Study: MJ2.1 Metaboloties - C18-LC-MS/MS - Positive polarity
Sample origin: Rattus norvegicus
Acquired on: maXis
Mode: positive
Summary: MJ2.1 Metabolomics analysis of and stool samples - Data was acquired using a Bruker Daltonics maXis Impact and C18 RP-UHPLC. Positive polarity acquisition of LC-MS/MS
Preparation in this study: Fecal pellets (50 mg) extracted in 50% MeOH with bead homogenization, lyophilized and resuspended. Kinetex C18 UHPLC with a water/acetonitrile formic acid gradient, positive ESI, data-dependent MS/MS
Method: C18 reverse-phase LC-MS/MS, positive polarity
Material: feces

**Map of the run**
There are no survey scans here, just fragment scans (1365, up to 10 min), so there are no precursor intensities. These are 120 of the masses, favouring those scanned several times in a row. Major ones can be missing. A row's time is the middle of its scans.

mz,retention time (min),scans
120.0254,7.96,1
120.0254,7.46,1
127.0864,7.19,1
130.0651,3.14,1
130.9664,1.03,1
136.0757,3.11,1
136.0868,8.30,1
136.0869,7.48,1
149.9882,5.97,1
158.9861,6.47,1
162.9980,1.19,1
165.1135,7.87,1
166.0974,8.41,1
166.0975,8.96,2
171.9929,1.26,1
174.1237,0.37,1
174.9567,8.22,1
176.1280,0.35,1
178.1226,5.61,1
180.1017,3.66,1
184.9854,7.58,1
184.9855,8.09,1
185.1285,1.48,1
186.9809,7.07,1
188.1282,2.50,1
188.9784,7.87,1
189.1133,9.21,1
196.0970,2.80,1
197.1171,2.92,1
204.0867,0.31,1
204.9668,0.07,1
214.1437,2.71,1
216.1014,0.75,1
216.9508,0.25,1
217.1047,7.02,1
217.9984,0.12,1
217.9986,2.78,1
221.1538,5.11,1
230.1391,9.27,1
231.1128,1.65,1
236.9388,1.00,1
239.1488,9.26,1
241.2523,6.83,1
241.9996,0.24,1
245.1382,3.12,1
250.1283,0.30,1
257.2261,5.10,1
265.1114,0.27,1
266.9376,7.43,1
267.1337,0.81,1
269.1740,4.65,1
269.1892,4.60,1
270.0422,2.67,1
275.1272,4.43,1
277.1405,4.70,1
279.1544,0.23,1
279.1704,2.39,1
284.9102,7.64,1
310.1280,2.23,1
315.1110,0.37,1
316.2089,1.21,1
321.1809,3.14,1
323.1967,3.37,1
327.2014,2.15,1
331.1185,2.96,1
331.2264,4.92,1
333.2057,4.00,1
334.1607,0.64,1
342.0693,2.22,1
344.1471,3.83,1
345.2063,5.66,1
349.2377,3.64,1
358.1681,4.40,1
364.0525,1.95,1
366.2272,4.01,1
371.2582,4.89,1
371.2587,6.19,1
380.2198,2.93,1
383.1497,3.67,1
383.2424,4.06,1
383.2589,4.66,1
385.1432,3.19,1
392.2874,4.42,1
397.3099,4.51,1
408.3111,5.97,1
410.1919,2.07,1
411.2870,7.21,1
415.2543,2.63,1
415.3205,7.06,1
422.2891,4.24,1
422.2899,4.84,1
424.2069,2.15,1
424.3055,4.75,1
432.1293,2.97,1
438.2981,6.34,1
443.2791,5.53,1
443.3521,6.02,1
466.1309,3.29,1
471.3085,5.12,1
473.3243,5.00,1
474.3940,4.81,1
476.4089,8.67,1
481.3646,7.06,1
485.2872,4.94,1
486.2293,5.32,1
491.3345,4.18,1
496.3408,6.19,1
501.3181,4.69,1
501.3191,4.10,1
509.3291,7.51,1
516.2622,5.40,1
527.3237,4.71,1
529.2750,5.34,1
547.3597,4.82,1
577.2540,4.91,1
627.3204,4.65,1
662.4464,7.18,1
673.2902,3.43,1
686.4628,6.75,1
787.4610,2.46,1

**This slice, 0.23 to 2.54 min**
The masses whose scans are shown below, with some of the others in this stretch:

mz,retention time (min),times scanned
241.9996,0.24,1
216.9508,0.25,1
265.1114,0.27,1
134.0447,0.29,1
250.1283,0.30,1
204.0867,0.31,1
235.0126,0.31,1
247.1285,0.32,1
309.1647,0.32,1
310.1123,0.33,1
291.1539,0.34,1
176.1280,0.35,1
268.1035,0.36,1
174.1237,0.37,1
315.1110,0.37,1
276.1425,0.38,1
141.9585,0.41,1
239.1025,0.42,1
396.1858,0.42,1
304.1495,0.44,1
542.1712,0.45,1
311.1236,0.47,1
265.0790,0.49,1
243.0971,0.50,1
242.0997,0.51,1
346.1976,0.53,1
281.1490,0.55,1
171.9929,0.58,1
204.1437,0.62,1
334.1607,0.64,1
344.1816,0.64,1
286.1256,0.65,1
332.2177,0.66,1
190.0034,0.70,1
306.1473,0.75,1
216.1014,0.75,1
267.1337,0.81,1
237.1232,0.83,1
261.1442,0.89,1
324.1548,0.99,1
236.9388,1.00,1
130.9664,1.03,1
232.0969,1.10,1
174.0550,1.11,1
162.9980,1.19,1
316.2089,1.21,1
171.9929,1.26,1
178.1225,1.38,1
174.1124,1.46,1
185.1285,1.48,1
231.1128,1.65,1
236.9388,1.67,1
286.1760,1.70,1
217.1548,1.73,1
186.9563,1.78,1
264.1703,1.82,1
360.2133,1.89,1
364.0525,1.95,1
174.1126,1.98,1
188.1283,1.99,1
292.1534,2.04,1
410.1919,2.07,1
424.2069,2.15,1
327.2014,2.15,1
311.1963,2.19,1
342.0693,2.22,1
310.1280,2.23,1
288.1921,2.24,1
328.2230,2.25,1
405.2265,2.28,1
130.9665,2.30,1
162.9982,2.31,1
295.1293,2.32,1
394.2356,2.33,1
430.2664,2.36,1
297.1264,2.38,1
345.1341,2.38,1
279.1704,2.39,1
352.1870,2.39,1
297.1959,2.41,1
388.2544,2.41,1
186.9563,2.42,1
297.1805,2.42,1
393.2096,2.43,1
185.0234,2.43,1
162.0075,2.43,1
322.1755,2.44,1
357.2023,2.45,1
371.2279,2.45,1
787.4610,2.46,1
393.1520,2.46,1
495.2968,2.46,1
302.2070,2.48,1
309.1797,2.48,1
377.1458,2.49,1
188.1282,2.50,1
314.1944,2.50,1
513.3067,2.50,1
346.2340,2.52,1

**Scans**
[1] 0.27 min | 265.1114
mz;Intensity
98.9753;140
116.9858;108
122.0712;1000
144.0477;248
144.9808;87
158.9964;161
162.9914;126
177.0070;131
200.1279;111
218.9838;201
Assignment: Composition C12H17N4OS+; not identified further. Class: Diazines.
Assigned peaks:
122.0712 C6H8N3+
144.0477 C6H10NOS+

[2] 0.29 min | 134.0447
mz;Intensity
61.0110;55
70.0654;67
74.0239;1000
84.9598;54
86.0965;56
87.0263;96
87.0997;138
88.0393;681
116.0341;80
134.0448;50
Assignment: Best structure, with high confidence: Aspartic acid, NC(CC(=O)O)C(=O)O (C4H7NO4, [M+H]+). Class: Carboxylic acids and derivatives.
Assigned peaks:
74.0239 C2H4NO2+
88.0393 C3H6NO2+
116.0341 C4H6NO3+
134.0448 precursor
Structure candidates for C4H7NO4 [M+H]+, most likely first:
Aspartic acid, NC(CC(=O)O)C(=O)O 93%
something else 7%

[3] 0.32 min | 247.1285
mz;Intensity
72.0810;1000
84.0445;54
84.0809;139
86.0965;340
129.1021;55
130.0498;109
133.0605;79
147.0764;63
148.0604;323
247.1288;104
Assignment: Likely formula C10H18N2O5 ([M+H]+, ion C10H19N2O5+). Class: Carboxylic acids and derivatives.
Assigned peaks:
72.0810 C4H10N+
84.0445 C4H6NO+
84.0809 C5H10N+
86.0965 C5H12N+
129.1021 C6H13N2O+
130.0498 C5H8NO3+
133.0605 C4H9N2O3+
147.0764 C5H11N2O3+
148.0604 C5H10NO4+
247.1288 precursor

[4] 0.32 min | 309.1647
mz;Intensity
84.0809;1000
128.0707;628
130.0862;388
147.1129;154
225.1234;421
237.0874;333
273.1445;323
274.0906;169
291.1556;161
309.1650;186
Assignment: Likely formula C12H24N2O7 ([M+H]+, ion C12H25N2O7+).
Assigned peaks:
84.0809 C5H10N+
128.0707 C6H10NO2+
130.0862 C6H12NO2+
147.1129 C6H15N2O2+
225.1234 C11H17N2O3+
273.1445 C12H21N2O5+
291.1556 C12H23N2O6+
309.1650 precursor
Structure candidates for C12H24N2O7 [M+H]+, most likely first:
fructosyl-lysine, NC(CCCCNCC(=O)C(O)C(O)C(O)CO)C(=O)O 48%
NCCCCC(NCC(=O)C(O)C(O)C(O)CO)C(=O)O 7%
NCCCCC(NCC1(O)OC(CO)C(O)C1O)C(=O)O 3%
something else 42%

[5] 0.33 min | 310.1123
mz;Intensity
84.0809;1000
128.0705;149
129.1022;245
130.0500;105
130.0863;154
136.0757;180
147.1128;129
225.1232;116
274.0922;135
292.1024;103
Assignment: Tentatively N-acetylneuraminate, CC(=O)NC1C(O)CC(O)(C(=O)O)OC1C(O)C(O)CO or a related isomer (C11H19NO9, [M+H]+).
Assigned peaks:
84.0809 C5H10N+
128.0705 C6H10NO2+
130.0500 C5H8NO3+
130.0863 C6H12NO2+
136.0757 C8H10NO+
274.0922 C11H16NO7+
292.1024 C11H18NO8+
Structure candidates for C11H19NO9 [M+H]+, most likely first:
N-acetylneuraminate, CC(=O)NC1C(O)CC(O)(C(=O)O)OC1C(O)C(O)CO 17%
Aceneuramic acid, CC(=O)NC(C(O)CC(=O)C(=O)O)C(O)C(O)C(O)CO 16%
CC(=O)NC1C(C(=O)O)OC(C(O)C(O)CO)C(O)C1O 6%
CC(=O)NC(C(O)C(O)CO)C1OC(O)(C(=O)O)CC1O 4%
CC(=O)NC1C(O)CC2(OC1C(O)C(O)CO)OC2(O)O 4%
something else 53%

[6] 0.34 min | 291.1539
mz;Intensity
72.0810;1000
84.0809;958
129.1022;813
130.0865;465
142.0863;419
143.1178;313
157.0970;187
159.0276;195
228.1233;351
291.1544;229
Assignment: Ion formula probably C12H23N2O6+. Class: Carboxylic acids and derivatives.
Assigned peaks:
72.0810 C4H10N+
84.0809 C5H10N+
129.1022 C6H13N2O+
130.0865 C6H12NO2+
142.0863 C7H12NO2+
143.1178 C7H15N2O+
157.0970 C7H13N2O2+
228.1233 C11H18NO4+
291.1544 precursor

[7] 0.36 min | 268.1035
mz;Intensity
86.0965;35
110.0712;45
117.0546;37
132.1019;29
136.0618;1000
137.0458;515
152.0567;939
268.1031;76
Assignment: Likely formula C10H13N5O4 ([M+H]+, ion C10H14N5O4+). Class: Purine nucleosides.
Assigned peaks:
110.0712 C5H8N3+
136.0618 C5H6N5+
137.0458 C5H5N4O+
152.0567 C5H6N5O+
268.1031 precursor
Structure candidates for C10H13N5O4 [M+H]+, most likely first:
2'-Deoxyguanosine, N=c1nc(O)c2ncn(C3CC(O)C(CO)O3)c2[nH]1 14%
something else 86%

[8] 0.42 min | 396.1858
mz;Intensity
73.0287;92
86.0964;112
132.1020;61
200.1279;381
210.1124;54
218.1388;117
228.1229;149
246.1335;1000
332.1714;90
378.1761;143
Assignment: Ion formula probably C16H30NO10+.
Assigned peaks:
73.0287 C3H5O2+
86.0964 C5H12N+
132.1020 C6H14NO2+
200.1279 C10H18NO3+
210.1124 C11H16NO3+
218.1388 C10H20NO4+
228.1229 C11H18NO4+
246.1335 C11H20NO5+
332.1714 C15H26NO7+
378.1761 C16H28NO9+

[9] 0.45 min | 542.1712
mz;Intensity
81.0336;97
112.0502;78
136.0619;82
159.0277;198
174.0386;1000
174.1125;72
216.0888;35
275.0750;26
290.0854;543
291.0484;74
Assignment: Small ions: 112.0502 C4H6N3O+, 81.0336 C5H5O+.

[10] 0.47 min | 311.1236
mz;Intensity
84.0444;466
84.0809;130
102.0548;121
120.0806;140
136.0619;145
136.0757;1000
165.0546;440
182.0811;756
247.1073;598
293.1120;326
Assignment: [M+H]+ of C14H18N2O6. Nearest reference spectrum alpha-Glutamyl-Tyrosine, NC(CCC(=O)O)C(=O)NC(Cc1ccc(O)cc1)C(=O)O; the fit is partial, so an isomer is as likely. Compound class: Carboxylic acids and derivatives.
Assigned peaks:
84.0444 C4H6NO+
84.0809 C5H10N+
102.0548 C4H8NO2+
120.0806 C8H10N+
136.0757 C8H10NO+
165.0546 C9H9O3+
182.0811 C9H12NO3+
247.1073 C13H15N2O3+
293.1120 C14H17N2O5+

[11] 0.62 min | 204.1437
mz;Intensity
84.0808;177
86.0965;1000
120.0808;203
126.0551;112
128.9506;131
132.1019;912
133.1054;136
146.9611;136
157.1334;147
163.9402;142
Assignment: Small ions: 86.0965 C5H12N+, 84.0808 C5H10N+. Often a marker: 86.0965 (leucine or isoleucine immonium), 84.0808 (lysine or pipecolate immonium); isomers are possible.

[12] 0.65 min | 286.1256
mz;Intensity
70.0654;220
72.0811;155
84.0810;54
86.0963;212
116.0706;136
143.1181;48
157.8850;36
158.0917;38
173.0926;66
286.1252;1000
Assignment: Ion formula probably C11H21NNaO6+. Another ion of the same compound would help confirm this.
Assigned peaks:
70.0654 C4H8N+
72.0811 C4H10N+
84.0810 C5H10N+
86.0963 C5H12N+
116.0706 C5H10NO2+
286.1252 precursor

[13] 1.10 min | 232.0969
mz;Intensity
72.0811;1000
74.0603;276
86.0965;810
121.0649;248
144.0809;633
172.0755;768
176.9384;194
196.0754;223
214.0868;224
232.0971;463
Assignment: Composition C13H14NO3+; not identified further.
Assigned peaks:
74.0603 C3H8NO+
121.0649 C8H9O+
144.0809 C10H10N+
172.0755 C11H10NO+
196.0754 C13H10NO+
214.0868 C13H12NO2+
232.0971 precursor
Structure candidates for C13H13NO3 [M+H]+, most likely first:
2-(1,3,4,9-tetrahydropyrano[3,4-b]indol-1-yl)acetic acid, O=C(O)CC1OCCc2c1[nH]c1ccccc21 24%
5-(1H-indol-3-yl)-2-oxopentanoic acid, O=C(O)C(=O)CCCc1c[nH]c2ccccc12 4%
something else 72%

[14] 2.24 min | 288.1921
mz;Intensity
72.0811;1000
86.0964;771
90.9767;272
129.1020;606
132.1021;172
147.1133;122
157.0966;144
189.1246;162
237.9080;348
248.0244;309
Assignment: Likely formula C13H25N3O4 ([M+H]+, ion C13H26N3O4+).
Assigned peaks:
72.0811 C4H10N+
86.0964 C5H12N+
129.1020 C6H13N2O+
132.1021 C6H14NO2+
147.1133 C6H15N2O2+
157.0966 C7H13N2O2+
Structure candidates for C13H25N3O4 [M+H]+, most likely first:
Gly-Val-Ile, CCC(C)C(NC(=O)C(NC(=O)CN)C(C)C)C(=O)O 8%
Gly-Val-Leu, CC(C)CC(NC(=O)C(NC(=O)CN)C(C)C)C(=O)O 8%
Val-Gly-Ile, CCC(C)C(NC(=O)CNC(=O)C(N)C(C)C)C(=O)O 5%
Val-Gly-Leu, CC(C)CC(NC(=O)CNC(=O)C(N)C(C)C)C(=O)O 5%
something else 74%

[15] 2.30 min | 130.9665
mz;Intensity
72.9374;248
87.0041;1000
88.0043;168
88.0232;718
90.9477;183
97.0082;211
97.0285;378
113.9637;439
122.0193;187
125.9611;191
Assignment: Likely iron adduct ion: FeC2H5NO2+.

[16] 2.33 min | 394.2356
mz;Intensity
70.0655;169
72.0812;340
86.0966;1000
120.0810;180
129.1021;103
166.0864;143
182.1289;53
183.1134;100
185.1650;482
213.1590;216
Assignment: Likely formula C20H31N3O5 ([M+H]+, ion C20H32N3O5+). Class: Polypeptides.
Assigned peaks:
70.0655 C4H8N+
72.0812 C4H10N+
86.0966 C5H12N+
120.0810 C8H10N+
129.1021 C6H13N2O+
166.0864 C9H12NO2+
182.1289 C9H16N3O+
183.1134 C9H15N2O2+
185.1650 C10H21N2O+
213.1590 C11H21N2O2+
Structure candidates for C20H31N3O5 [M+H]+, most likely first:
Ile-Val-Tyr, CCC(C)C(N)C(=O)NC(C(=O)NC(Cc1ccc(O)cc1)C(=O)O)C(C)C 6%
Val-Ile-Tyr, CCC(C)C(NC(=O)C(N)C(C)C)C(=O)NC(Cc1ccc(O)cc1)C(=O)O 5%
something else 89%

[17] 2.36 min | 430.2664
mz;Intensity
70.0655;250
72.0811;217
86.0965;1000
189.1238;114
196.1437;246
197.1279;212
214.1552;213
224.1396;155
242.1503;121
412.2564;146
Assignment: Ion formula probably C19H36N5O6+.
Assigned peaks:
70.0655 C4H8N+
72.0811 C4H10N+
86.0965 C5H12N+
189.1238 C8H17N2O3+
196.1437 C10H18N3O+
197.1279 C10H17N2O2+
214.1552 C10H20N3O2+
224.1396 C11H18N3O2+
242.1503 C11H20N3O3+
412.2564 C19H34N5O5+

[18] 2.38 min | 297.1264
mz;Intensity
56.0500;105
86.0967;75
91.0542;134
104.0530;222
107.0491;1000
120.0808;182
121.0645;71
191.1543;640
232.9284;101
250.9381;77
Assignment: Likely formula C14H20N2O3S ([M+H]+, ion C14H21N2O3S+).
Assigned peaks:
56.0500 C3H6N+
86.0967 C5H12N+
91.0542 C7H7+
104.0530 C4H10NS+
107.0491 C7H7O+
120.0808 C8H10N+
121.0645 C8H9O+
191.1543 C12H19N2+

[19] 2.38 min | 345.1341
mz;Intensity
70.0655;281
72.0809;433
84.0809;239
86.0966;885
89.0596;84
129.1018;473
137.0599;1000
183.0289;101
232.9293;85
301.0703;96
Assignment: Small ions: 89.0596 C4H9O2+, 86.0966 C5H12N+, 84.0809 C5H10N+, 72.0809 C4H10N+, 70.0655 C4H8N+. Often a marker: 86.0966 (leucine or isoleucine immonium), 84.0809 (lysine or pipecolate immonium), 70.0655 (proline immonium); isomers are possible.

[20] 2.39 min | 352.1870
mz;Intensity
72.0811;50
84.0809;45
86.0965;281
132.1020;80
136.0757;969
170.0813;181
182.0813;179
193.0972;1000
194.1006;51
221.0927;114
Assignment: Likely formula C17H25N3O5 ([M+H]+, ion C17H26N3O5+).
Assigned peaks:
72.0811 C4H10N+
84.0809 C5H10N+
86.0965 C5H12N+
132.1020 C6H14NO2+
136.0757 C8H10NO+
170.0813 C8H12NO3+
182.0813 C9H12NO3+
193.0972 C10H13N2O2+
221.0927 C11H13N2O3+
Structure candidates for C17H25N3O5 [M+H]+, most likely first:
Gly-Tyr-Leu, CC(C)CC(NC(=O)C(Cc1ccc(O)cc1)NC(=O)CN)C(=O)O 23%
Gly-Tyr-Ile, CCC(C)C(NC(=O)C(Cc1ccc(O)cc1)NC(=O)CN)C(=O)O 17%
something else 60%

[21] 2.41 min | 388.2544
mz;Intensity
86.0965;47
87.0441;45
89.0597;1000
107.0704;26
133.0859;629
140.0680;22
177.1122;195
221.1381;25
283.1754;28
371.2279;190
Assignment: Likely Octaethylene glycol, OCCOCCOCCOCCOCCOCCOCCOCCO (C16H34O9, [M+NH4]+). Class: Organooxygen compounds.
Assigned peaks:
87.0441 C4H7O2+
89.0597 C4H9O2+
133.0859 C6H13O3+
177.1122 C8H17O4+
371.2279 C16H35O9+
Structure candidates for C16H34O9 [M+NH4]+, most likely first:
Octaethylene glycol, OCCOCCOCCOCCOCCOCCOCCOCCO 90%
something else 10%

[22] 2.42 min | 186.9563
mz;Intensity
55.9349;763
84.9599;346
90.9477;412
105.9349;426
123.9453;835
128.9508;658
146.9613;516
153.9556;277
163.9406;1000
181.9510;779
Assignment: Reads as inorganic or metal-containing ion.

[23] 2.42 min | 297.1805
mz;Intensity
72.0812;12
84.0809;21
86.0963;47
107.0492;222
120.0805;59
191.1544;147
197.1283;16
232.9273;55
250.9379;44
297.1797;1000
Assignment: Likely formula C15H24N2O4 ([M+H]+, ion C15H25N2O4+). A better scan would help confirm this.
Assigned peaks:
72.0812 C4H10N+
84.0809 C5H10N+
86.0963 C5H12N+
107.0492 C7H7O+
120.0805 C8H10N+
191.1544 C12H19N2+
197.1283 C10H17N2O2+
297.1797 precursor

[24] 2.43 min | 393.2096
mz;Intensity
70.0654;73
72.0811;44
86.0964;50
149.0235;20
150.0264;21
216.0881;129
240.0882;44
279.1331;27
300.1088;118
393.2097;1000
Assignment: Comes out with scan 21, and together they fit one molecule, C16H34O9, as [M+NH4]+ there and [M+Na]+ here. From this scan alone: Small ions: 86.0964 C5H12N+, 72.0811 C4H10N+, 70.0654 C4H8N+. Often a marker: 86.0964 (leucine or isoleucine immonium), 70.0654 (proline immonium); isomers are possible.

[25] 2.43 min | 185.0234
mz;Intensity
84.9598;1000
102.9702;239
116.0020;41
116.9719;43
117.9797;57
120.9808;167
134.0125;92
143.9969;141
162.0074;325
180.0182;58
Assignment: Likely calcium adduct ion: CaC5H9N2O3+.

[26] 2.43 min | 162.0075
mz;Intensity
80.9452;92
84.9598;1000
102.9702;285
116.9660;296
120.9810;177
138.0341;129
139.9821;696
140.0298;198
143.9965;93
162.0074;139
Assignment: Reads as inorganic or metal-containing ion.

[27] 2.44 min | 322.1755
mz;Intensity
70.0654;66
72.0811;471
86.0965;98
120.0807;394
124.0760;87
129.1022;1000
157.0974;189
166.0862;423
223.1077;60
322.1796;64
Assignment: Tentatively Val-Gly-Phe, CC(C)C(N)C(=O)NCC(=O)NC(Cc1ccccc1)C(=O)O or a related isomer (C16H23N3O4, [M+H]+). Class: Polypeptides.
Assigned peaks:
70.0654 C4H8N+
72.0811 C4H10N+
86.0965 C5H12N+
120.0807 C8H10N+
124.0760 C7H10NO+
129.1022 C6H13N2O+
157.0974 C7H13N2O2+
166.0862 C9H12NO2+
223.1077 C11H15N2O3+
322.1796 precursor

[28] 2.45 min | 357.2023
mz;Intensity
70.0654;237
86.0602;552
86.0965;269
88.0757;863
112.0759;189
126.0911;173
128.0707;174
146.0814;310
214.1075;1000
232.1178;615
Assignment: Candidate ion formulas, none certain: C17H29N2O6+ 0.57. If right, neutral C17H28N2O6, [M+H]+. If C17H29N2O6+: fragments: 232.1178 C10H18NO5+, 214.1075 C10H16NO4+, 146.0814 C6H12NO3+, 128.0707 C6H10NO2+, 126.0911 C7H12NO+, 112.0759 C6H10NO+, 88.0757 C4H10NO+, 86.0965 C5H12N+, 86.0602 C4H8NO+, 70.0654 C4H8N+.

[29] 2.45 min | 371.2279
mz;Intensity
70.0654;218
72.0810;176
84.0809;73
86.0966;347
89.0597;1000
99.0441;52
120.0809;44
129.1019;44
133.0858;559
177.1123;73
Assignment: Appears at about the same time as scan 21, and together they fit one molecule, C16H34O9, as [M+NH4]+ there and [M+H]+ here. Without that clue: Small ions: 89.0597 C4H9O2+, 86.0966 C5H12N+, 84.0809 C5H10N+, 72.0810 C4H10N+, 70.0654 C4H8N+. Often a marker: 89.0597 (polyethylene glycol unit), 86.0966 (leucine or isoleucine immonium), 70.0654 (proline immonium); isomers are possible. Candidate ion formulas, none certain: C17H31N4O5+ 0.40.

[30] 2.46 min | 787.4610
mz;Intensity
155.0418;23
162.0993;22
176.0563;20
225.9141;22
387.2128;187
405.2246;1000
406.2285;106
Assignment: Ion formula probably C42H68NaO12+.
Assigned peaks:
405.2246 C21H34NaO6+

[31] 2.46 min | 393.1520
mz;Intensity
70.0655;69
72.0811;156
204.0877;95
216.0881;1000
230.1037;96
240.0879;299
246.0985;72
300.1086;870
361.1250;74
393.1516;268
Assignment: [M+H]+ of C16H20N6O6; best candidate, uncertain: COC(=O)NC(C(=O)OC)C(O)Cc1c(C)nc2n(C)c3nc[nH]c3c(=O)n12. Class: Carboxylic acids and derivatives.
Assigned peaks:
70.0655 C4H8N+
72.0811 C4H10N+
216.0881 C10H10N5O+
300.1086 C14H14N5O3+
361.1250 C15H17N6O5+
393.1516 precursor
Structure candidates for C16H20N6O6 [M+H]+, most likely first:
COC(=O)NC(C(=O)OC)C(O)Cc1c(C)nc2n(C)c3nc[nH]c3c(=O)n12 66%
COC(=O)NC(CC(O)c1c(C)nc2n(C)c3nc[nH]c3c(=O)n12)C(=O)OC (in silico) 3%
something else 31%

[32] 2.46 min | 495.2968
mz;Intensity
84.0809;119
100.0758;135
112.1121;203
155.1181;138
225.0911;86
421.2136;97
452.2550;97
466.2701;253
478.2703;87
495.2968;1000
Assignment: Likely formula C28H38N4O4 ([M+H]+, ion C28H39N4O4+). Class: Macrolactams.
Assigned peaks:
84.0809 C5H10N+
100.0758 C5H10NO+
112.1121 C7H14N+
155.1181 C8H15N2O+
225.0911 C15H13O2+
421.2136 C25H29N2O4+
452.2550 C26H34N3O4+
466.2701 C27H36N3O4+
478.2703 C28H36N3O4+
495.2968 precursor
Structure candidates for C28H38N4O4 [M+H]+, most likely first:
O=C1CC2NCCCNCCCCN(CCCN1)C(=O)CCc1ccc(O)c(c1)Oc1ccc2cc1 (in silico) 18%
something else 82%

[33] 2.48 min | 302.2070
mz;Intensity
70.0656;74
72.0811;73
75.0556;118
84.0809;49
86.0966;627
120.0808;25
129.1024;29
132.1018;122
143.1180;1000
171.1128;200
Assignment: Likely formula C14H27N3O4 ([M+H]+, ion C14H28N3O4+).
Assigned peaks:
70.0656 C4H8N+
72.0811 C4H10N+
75.0556 C2H7N2O+
84.0809 C5H10N+
86.0966 C5H12N+
132.1018 C6H14NO2+
143.1180 C7H15N2O+
171.1128 C8H15N2O2+
Structure candidates for C14H27N3O4 [M+H]+, most likely first:
Gly-Ile-Ile, CCC(C)C(NC(=O)C(NC(=O)CN)C(C)CC)C(=O)O 17%
Gly-Leu-Ile, CCC(C)C(NC(=O)C(CC(C)C)NC(=O)CN)C(=O)O 5%
Gly-Ile-Leu, CCC(C)C(NC(=O)CN)C(=O)NC(CC(C)C)C(=O)O 4%
something else 74%

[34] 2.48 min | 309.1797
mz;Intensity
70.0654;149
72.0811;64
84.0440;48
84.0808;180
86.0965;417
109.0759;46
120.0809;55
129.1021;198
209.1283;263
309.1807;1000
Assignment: Composition C16H25N2O4+; not identified further.
Assigned peaks:
70.0654 C4H8N+
72.0811 C4H10N+
84.0440 C4H6NO+
84.0808 C5H10N+
86.0965 C5H12N+
109.0759 C6H9N2+
120.0809 C8H10N+
129.1021 C6H13N2O+
209.1283 C11H17N2O2+
309.1807 precursor

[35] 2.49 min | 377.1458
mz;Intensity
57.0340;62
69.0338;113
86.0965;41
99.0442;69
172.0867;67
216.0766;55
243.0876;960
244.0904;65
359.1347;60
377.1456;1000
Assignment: Level 2: Riboflavin | C17H20N4O6 | [M+H]+ | Cc1cc2nc3c(O)nc(=O)nc-3n(CC(O)C(O)C(O)CO)c2cc1C. Class: Organoheterocyclic compounds > Pteridines and derivatives.
Assigned peaks:
57.0340 C3H5O+
69.0338 C4H5O+
99.0442 C5H7O2+
172.0867 C10H10N3+
216.0766 C11H10N3O2+
359.1347 C17H19N4O5+
377.1456 precursor

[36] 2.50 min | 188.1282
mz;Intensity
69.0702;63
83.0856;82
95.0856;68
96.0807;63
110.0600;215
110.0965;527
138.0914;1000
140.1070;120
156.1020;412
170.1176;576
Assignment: Likely formula C9H17NO3 ([M+H]+, ion C9H18NO3+).
Assigned peaks:
69.0702 C5H9+
83.0856 C6H11+
95.0856 C7H11+
96.0807 C6H10N+
110.0600 C6H8NO+
110.0965 C7H12N+
138.0914 C8H12NO+
140.1070 C8H14NO+
156.1020 C8H14NO2+
170.1176 C9H16NO2+

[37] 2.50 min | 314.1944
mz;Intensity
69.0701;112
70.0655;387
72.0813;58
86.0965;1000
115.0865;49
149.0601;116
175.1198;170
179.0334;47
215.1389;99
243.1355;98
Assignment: Ion formula probably C16H28NO5+. The call may need more than this one scan.
Assigned peaks:
69.0701 C5H9+
149.0601 C9H9O2+

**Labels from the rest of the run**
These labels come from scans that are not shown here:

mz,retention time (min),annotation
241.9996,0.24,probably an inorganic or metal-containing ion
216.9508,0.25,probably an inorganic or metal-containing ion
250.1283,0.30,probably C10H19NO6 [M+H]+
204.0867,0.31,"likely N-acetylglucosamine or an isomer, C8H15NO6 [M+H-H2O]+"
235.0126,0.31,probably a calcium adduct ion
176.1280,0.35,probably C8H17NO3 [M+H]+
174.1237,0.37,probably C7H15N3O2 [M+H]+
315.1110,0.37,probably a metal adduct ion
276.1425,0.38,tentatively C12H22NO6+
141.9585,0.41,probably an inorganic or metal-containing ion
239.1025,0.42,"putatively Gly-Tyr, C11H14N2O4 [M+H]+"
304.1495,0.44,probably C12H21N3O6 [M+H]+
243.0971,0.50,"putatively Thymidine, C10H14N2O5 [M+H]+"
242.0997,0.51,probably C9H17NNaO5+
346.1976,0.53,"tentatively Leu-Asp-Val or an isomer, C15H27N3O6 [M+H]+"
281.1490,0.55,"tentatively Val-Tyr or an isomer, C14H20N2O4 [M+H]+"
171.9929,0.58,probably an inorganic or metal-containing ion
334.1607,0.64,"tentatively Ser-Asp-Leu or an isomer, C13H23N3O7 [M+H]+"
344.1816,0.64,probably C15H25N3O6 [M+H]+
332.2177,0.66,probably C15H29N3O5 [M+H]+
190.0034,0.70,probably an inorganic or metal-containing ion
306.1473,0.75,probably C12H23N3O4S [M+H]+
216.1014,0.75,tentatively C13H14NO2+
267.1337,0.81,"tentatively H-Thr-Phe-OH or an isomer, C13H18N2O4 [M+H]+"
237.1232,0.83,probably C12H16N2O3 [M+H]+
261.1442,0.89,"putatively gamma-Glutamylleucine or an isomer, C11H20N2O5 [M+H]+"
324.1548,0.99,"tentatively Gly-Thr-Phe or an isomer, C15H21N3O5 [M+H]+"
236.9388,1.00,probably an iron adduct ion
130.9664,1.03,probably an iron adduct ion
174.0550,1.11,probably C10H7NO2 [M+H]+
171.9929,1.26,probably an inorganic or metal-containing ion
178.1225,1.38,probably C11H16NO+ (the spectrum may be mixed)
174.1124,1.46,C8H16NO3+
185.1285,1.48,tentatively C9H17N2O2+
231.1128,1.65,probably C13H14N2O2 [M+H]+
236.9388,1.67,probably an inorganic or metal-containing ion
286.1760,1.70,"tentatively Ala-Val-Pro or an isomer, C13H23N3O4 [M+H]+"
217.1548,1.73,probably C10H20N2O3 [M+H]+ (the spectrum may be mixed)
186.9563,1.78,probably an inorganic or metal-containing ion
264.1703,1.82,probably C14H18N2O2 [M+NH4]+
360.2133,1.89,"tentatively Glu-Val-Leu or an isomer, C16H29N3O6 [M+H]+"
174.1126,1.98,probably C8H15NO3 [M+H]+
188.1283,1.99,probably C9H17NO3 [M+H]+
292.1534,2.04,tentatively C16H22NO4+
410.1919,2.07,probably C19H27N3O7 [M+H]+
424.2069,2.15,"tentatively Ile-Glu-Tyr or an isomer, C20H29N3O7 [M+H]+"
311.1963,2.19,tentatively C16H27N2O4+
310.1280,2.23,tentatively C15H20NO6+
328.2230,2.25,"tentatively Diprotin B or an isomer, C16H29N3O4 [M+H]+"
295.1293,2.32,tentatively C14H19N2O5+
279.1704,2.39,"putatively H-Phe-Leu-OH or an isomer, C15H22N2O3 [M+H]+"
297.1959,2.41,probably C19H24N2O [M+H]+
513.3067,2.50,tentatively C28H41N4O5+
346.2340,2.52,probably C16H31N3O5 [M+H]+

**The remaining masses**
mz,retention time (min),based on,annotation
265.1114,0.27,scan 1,C12H17N4OS+
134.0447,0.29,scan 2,"Aspartic acid, C4H7NO4 [M+H]+"
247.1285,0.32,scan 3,probably C10H18N2O5 [M+H]+
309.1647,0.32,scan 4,probably C12H24N2O7 [M+H]+
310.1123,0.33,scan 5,"tentatively N-acetylneuraminate or an isomer, C11H19NO9 [M+H]+"
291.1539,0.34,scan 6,tentatively C12H23N2O6+
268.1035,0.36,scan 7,probably C10H13N5O4 [M+H]+
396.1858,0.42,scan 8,tentatively C16H30NO10+
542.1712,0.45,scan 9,unlabelled
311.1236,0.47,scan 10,"tentatively alpha-Glutamyl-Tyrosine or an isomer, C14H18N2O6 [M+H]+"
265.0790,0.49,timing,probably [M+Na]+ of the molecule that gives 243.0971 (putatively Thymidine)
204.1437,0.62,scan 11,unlabelled
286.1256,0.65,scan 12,tentatively C11H21NNaO6+
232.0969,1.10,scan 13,C13H14NO3+
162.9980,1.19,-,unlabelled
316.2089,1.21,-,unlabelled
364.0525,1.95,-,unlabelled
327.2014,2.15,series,"likely an ethoxylated polymer, one of a series 44.026 Da apart in neutral mass"
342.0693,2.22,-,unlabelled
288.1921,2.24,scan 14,probably C13H25N3O4 [M+H]+
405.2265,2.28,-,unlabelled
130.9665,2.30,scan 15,probably an iron adduct ion
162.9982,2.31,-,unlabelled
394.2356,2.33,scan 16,probably C20H31N3O5 [M+H]+
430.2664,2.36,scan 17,tentatively C19H36N5O6+
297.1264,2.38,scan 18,probably C14H20N2O3S [M+H]+
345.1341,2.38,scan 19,unlabelled
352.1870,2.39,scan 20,probably C17H25N3O5 [M+H]+
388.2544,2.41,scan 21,"likely Octaethylene glycol, C16H34O9 [M+NH4]+, usually a lab contaminant"
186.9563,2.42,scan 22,probably an inorganic or metal-containing ion
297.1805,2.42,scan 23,probably C15H24N2O4 [M+H]+
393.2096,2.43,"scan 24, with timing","probably [M+Na]+ of the molecule that gives 388.2544 (likely Octaethylene glycol), usually a lab contaminant"
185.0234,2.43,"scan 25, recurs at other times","probably a calcium adduct ion (perhaps background, or a peak's tail)"
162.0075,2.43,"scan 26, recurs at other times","probably an inorganic or metal-containing ion (perhaps background, or a peak's tail)"
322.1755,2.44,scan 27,"tentatively Val-Gly-Phe or an isomer, C16H23N3O4 [M+H]+"
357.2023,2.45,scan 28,unlabelled
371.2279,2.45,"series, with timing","probably [M+H]+ of the molecule that gives 388.2544 (likely Octaethylene glycol), usually a lab contaminant"
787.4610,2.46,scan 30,tentatively C42H68NaO12+
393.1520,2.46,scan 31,"tentatively COC(=O)NC(C(=O)OC)C(O)Cc1c(C)nc2n(C)c3nc[nH]c3c(=O)n12, C16H20N6O6 [M+H]+"
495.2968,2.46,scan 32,probably C28H38N4O4 [M+H]+
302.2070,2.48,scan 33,probably C14H27N3O4 [M+H]+
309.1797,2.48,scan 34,C16H25N2O4+
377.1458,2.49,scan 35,"putatively Riboflavin, C17H20N4O6 [M+H]+"
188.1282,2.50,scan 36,probably C9H17NO3 [M+H]+
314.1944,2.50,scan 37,tentatively C16H28NO5+

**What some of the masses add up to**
- At 0.50 min, 2 masses probably come from one molecule, putatively Thymidine (C10H14N2O5): 243.0971 [M+H]+ and 265.0790 [M+Na]+.
- At 2.41 min, 3 masses probably come from one molecule, likely Octaethylene glycol (C16H34O9), usually a lab contaminant: 388.2544 [M+NH4]+, 371.2279 [M+H]+ and 393.2096 [M+Na]+.